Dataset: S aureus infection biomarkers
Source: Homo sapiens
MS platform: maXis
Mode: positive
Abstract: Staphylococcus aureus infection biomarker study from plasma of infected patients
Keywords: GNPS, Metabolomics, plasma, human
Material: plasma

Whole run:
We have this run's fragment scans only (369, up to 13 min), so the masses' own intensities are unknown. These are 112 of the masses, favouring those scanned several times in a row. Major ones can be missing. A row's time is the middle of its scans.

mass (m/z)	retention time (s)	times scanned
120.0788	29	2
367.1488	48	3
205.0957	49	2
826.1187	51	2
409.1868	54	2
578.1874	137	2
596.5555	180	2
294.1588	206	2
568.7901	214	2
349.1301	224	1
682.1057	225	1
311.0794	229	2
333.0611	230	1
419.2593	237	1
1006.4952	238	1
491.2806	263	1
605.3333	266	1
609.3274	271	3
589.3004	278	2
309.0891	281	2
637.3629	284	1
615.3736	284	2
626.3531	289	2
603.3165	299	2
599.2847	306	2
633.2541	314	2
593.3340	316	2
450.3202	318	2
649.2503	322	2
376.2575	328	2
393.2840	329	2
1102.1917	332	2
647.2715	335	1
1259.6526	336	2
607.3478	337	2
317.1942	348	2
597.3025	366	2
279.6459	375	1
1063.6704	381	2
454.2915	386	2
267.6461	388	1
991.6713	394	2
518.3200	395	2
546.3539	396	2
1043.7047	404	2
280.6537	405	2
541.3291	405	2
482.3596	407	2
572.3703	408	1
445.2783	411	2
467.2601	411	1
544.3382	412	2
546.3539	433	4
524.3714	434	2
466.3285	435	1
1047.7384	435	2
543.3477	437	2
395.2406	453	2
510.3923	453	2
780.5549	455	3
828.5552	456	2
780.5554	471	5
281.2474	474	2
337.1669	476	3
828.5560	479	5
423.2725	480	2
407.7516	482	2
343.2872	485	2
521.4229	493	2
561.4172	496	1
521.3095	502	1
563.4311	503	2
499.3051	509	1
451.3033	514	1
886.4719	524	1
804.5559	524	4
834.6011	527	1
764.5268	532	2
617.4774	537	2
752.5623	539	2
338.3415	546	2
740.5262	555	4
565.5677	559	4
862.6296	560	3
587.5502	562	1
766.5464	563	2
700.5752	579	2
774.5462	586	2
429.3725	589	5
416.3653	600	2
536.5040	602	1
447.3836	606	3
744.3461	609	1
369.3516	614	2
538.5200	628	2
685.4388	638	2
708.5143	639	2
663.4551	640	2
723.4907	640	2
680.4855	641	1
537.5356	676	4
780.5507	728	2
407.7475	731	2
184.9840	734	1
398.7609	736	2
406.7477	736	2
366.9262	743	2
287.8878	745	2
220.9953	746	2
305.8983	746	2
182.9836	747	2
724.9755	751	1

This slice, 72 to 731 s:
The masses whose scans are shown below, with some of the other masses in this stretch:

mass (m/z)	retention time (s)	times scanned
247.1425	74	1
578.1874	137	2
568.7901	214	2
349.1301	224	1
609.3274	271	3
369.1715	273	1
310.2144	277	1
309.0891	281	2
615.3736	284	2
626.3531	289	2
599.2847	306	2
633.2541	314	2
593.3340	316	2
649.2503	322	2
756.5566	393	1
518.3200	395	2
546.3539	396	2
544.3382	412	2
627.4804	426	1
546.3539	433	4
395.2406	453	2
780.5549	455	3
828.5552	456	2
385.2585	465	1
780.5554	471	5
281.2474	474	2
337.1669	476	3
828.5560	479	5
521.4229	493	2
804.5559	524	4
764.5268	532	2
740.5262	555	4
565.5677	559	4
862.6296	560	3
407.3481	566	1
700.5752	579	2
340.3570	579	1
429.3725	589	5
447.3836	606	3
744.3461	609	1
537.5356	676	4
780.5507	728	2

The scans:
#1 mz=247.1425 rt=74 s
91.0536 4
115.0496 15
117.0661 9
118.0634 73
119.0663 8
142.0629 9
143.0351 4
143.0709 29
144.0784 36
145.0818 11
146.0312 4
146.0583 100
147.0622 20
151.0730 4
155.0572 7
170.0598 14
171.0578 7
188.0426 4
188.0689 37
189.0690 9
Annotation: Ion formula C14H19N2O2+; adduct and structure open.
Fragment ions:
  188.0689: C11H10NO2+ (loss of C3H9N)
  170.0598: C11H8NO+
  151.0730: C9H11O2+ (loss of C5H8N2)
  146.0583: C9H8NO+ (loss of C5H11NO)
  144.0784: C10H10N+ (loss of C4H9NO2)
  142.0629: C10H8N+ (loss of C4H11NO2)
  118.0634: C8H8N+ (loss of C6H11NO2)
  117.0661: C4H9N2O2+ (loss of C10H10)
  115.0496: C4H7N2O2+ (loss of C10H12)

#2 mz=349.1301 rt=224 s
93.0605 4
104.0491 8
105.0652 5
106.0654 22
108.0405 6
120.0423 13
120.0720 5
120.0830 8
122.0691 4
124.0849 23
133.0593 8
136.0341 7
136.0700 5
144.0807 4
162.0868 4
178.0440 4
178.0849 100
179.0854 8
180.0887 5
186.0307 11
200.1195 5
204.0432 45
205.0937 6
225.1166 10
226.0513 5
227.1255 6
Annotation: C16H21N4O3S+; most likely C16H20N4O3S as [M+H]+. No structure assigned.
Fragment ions:
  227.1255: C13H15N4+ (loss of C3H6O3S)
  226.0513: C10H12NO3S+ (loss of C6H9N3)
  225.1166: C10H17N4S+ (loss of C6H4O3)
  205.0937: C11H13N2O2+ (loss of C5H8N2OS)
  178.0849: C10H12NO2+ (loss of C6H9N3OS)
  162.0868: C5H12N3O3+ (loss of C11H9NS)
  136.0700: C3H10N3O3+
  133.0593: C4H9N2O3+
  124.0849: C6H10N3+
  122.0691: C6H8N3+
  120.0830: C5H14NS+
  120.0423: C7H6NO+
  106.0654: C7H8N+
  105.0652: C3H9N2O2+
  104.0491: C7H6N+

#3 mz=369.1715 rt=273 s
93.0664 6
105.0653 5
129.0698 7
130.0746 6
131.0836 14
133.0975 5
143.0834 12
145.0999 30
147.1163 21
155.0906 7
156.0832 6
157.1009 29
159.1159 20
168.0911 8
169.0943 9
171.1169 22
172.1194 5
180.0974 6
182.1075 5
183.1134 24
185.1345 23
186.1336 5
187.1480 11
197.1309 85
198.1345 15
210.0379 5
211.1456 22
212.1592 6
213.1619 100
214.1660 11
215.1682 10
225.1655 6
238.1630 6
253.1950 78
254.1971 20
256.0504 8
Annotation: Tentative: dehydroepiandrosterone sulfate (C19H28O5S, [M+H]+), CC12CCC3C(CC=C4CC(OS(=O)(=O)O)CCC43C)C1CCC2=O, or a close isomer.
Fragment ions:
  253.1950: C16H29S+ (loss of C3O5)
  225.1655: C14H25S+ (loss of C5H4O5)
  213.1619: C16H21+ (loss of C3H8O5S)
  211.1456: C16H19+
  197.1309: C15H17+
  185.1345: C11H21S+ (loss of C8H8O5)
  183.1134: C14H15+
  159.1159: C12H15+
  157.1009: C12H13+
  147.1163: C11H15+
  145.0999: C11H13+
  143.0834: C11H11+
  131.0836: C10H11+
  129.0698: C10H9+

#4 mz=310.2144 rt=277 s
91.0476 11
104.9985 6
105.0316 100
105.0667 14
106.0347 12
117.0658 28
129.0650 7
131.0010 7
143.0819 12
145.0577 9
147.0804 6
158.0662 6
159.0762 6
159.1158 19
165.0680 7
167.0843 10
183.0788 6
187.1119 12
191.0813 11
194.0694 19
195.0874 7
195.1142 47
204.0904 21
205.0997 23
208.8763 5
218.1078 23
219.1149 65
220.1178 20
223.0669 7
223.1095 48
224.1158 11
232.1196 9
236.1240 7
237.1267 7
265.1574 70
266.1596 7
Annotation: Ion formula C21H28NO+; adduct and structure open.
Fragment ions:
  265.1574: C19H21O+ (loss of C2H7N)
  237.1267: C17H17O+ (loss of C4H11N)
  223.1095: C16H15O+ (loss of C5H13N)
  195.1142: C15H15+ (loss of C6H13NO)
  187.1119: C13H15O+ (loss of C8H13N)
  183.0788: C13H11O+ (loss of C8H17N)
  167.0843: C13H11+ (loss of C8H17NO)
  165.0680: C13H9+ (loss of C8H19NO)
  159.1158: C12H15+ (loss of C9H13NO)
  147.0804: C10H11O+ (loss of C11H17N)
  105.0316: C7H5O+

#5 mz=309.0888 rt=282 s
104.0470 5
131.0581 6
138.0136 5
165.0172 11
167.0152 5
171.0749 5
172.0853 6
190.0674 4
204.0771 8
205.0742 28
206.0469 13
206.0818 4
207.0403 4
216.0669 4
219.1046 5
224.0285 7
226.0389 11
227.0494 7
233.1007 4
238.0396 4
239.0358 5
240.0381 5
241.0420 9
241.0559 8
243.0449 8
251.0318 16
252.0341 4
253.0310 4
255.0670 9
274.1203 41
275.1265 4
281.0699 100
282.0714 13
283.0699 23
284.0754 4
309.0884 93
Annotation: C17H13ClN4, seen as [M+H]+. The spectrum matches alprazolam, c1cccc(C2=NCc3nnc(C)n3-c3ccc(Cl)cc32)c1 (MSI level 2). A positional isomer or stereoisomer could give the same spectrum.
Fragment ions:
  309.0884: C17H14ClN4+ (precursor)
  283.0699: C15H12ClN4+ (loss of C2H2)
  255.0670: C15H12ClN2+ (loss of C2H2N2)
  239.0358: C14H8ClN2+ (loss of C3H6N2)
  238.0396: C15H9ClN+ (loss of C2H5N3)
  226.0389: C14H9ClN+ (loss of C3H5N3)
  206.0469: C10H9ClN3+ (loss of C7H5N)
  204.0771: C15H10N+ (loss of C2H4ClN3)
  172.0853: C10H10N3+ (loss of C7H4ClN)
  131.0581: C8H7N2+ (loss of C9H7ClN2)

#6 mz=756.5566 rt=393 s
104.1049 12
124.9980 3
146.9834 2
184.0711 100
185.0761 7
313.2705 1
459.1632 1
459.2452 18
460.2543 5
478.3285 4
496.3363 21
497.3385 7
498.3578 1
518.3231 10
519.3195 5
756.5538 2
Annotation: Level 3: PC 34:3 | C42H78NO8P | [M+H]+.
Fragment ions:
  756.5538: C42H79NO8P+ (precursor)
  518.3231: C26H49NO7P+
  496.3363: C24H51NO7P+
  459.2452: C23H40O7P+
  104.1049: C5H14NO+

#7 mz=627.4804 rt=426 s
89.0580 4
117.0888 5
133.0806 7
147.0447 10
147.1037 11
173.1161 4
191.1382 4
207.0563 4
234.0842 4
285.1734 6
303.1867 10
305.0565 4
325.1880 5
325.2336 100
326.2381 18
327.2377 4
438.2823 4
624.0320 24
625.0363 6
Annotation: Ion formula C34H68NaO8+; adduct and structure open.
Fragment ions:
  191.1382: C11H20NaO+
  173.1161: C9H17O3+
  147.0447: C9H7O2+
  117.0888: C6H13O2+

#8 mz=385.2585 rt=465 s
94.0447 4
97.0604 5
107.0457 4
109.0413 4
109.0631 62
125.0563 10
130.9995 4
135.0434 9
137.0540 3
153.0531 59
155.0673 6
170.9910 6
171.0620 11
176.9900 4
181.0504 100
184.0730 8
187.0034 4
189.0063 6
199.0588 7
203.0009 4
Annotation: Best ion formula, uncertain: C21H37O6+. This scan alone may not settle the call.
Fragment ions:
  199.0588: C9H11O5+ (loss of C12H26O)
  171.0620: C8H11O4+
  155.0673: C8H11O3+
  153.0531: C8H9O3+
  135.0434: C8H7O2+
  109.0631: C7H9O+

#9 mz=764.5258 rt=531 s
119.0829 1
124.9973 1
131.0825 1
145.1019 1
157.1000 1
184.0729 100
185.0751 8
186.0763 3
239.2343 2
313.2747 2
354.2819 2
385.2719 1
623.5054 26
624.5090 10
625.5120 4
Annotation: Best ion formula, uncertain: C43H75NO8P+. Class: Glycerophospholipids. This scan alone may not settle the call.

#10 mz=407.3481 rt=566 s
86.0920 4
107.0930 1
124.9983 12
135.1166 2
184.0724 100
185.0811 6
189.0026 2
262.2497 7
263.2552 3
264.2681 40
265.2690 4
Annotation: Ranked ion formulas (unconfirmed): C21H47N2O5+ 0.09. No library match.

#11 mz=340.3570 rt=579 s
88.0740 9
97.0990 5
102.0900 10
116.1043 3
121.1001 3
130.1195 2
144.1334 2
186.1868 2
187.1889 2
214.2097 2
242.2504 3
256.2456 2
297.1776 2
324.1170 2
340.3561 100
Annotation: C22H46NO+; most likely C22H45NO as [M+H]+. No structure assigned.
Structure candidates for C22H45NO [M+H]+, most likely first:
  Docosanamide, CCCCCCCCCCCCCCCCCCCCCC(N)=O, p=0.29
  N-ethylicosanamide, CCCCCCCCCCCCCCCCCCCC(=O)NCC, p=0.11
  N-octadecylbutanamide, CCCCCCCCCCCCCCCCCCNC(=O)CCC, p=0.04
  other, p=0.56
Fragment ions:
  340.3561: C22H46NO+ (precursor)
  121.1001: C9H13+
  116.1043: C6H14NO+
  102.0900: C5H12NO+
  97.0990: C7H13+
  88.0740: C4H10NO+

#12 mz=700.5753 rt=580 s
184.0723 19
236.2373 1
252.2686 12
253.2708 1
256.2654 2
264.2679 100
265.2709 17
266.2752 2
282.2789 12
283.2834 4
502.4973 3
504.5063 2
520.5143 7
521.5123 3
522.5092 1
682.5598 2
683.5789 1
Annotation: Level 3: C40H77NO8 | [M+H]+ | HexCer 18:1;O2/16:0 or isomer. Double-bond positions are not determined.
Fragment ions:
  282.2789: C18H36NO+
  264.2679: C18H34N+
  252.2686: C17H34N+

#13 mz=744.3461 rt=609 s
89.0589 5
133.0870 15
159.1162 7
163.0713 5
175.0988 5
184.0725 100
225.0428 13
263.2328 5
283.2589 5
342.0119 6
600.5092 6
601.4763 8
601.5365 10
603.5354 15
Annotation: Small ions: 89.0589 C4H9O2+. Formula: undetermined. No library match.

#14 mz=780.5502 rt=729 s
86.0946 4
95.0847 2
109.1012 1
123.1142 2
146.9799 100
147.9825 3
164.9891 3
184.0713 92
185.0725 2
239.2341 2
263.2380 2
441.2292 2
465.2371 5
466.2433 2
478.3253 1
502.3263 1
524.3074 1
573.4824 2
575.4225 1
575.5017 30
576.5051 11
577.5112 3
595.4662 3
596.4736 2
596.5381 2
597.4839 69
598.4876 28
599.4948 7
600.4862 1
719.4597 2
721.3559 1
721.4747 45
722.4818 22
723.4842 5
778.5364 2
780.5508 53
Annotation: Ion formula C42H80NNaO8P+; adduct and structure open.
Fragment ions:
  780.5508: C42H80NNaO8P+ (precursor)
  721.4747: C39H71NaO8P+ (loss of C3H9N)
  146.9799: C2H5NaO4P+

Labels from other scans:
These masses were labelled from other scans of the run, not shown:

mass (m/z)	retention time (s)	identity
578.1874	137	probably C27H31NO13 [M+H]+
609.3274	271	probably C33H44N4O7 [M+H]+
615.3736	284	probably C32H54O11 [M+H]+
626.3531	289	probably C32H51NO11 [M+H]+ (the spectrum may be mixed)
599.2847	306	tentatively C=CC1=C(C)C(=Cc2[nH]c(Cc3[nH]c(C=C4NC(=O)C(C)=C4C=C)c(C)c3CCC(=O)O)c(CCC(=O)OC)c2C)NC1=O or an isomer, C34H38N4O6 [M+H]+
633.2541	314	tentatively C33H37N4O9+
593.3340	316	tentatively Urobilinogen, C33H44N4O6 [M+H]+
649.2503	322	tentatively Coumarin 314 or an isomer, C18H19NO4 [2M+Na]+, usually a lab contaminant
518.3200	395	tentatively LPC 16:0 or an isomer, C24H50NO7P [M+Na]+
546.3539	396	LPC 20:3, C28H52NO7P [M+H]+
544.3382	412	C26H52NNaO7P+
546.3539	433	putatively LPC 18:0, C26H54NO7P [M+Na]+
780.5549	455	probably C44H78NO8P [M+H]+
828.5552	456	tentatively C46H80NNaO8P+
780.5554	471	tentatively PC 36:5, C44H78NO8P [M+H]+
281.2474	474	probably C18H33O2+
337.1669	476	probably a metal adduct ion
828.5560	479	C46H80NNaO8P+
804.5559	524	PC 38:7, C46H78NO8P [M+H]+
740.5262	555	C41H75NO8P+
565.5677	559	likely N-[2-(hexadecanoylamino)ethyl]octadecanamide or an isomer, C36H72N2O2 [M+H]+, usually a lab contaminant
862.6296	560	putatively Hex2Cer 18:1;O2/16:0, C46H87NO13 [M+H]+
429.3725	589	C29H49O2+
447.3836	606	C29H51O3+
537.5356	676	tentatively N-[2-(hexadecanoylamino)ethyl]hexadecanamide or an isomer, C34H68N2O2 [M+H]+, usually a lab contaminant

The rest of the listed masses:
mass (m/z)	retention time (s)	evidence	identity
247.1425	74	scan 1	C14H19N2O2+
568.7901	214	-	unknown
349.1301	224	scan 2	probably C16H20N4O3S [M+H]+
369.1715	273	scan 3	tentatively dehydroepiandrosterone sulfate or an isomer, C19H28O5S [M+H]+
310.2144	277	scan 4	C21H28NO+
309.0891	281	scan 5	putatively alprazolam, C17H13ClN4 [M+H]+
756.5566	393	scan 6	PC 34:3, C42H78NO8P [M+H]+
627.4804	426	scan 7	C34H68NaO8+
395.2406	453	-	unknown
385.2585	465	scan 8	tentatively C21H37O6+
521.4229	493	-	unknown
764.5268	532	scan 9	tentatively C43H75NO8P+
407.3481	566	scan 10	unknown
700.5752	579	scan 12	tentatively HexCer 18:1;O2/16:0 or an isomer, C40H77NO8 [M+H]+
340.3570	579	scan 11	probably C22H45NO [M+H]+
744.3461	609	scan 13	unknown
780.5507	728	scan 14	C42H80NNaO8P+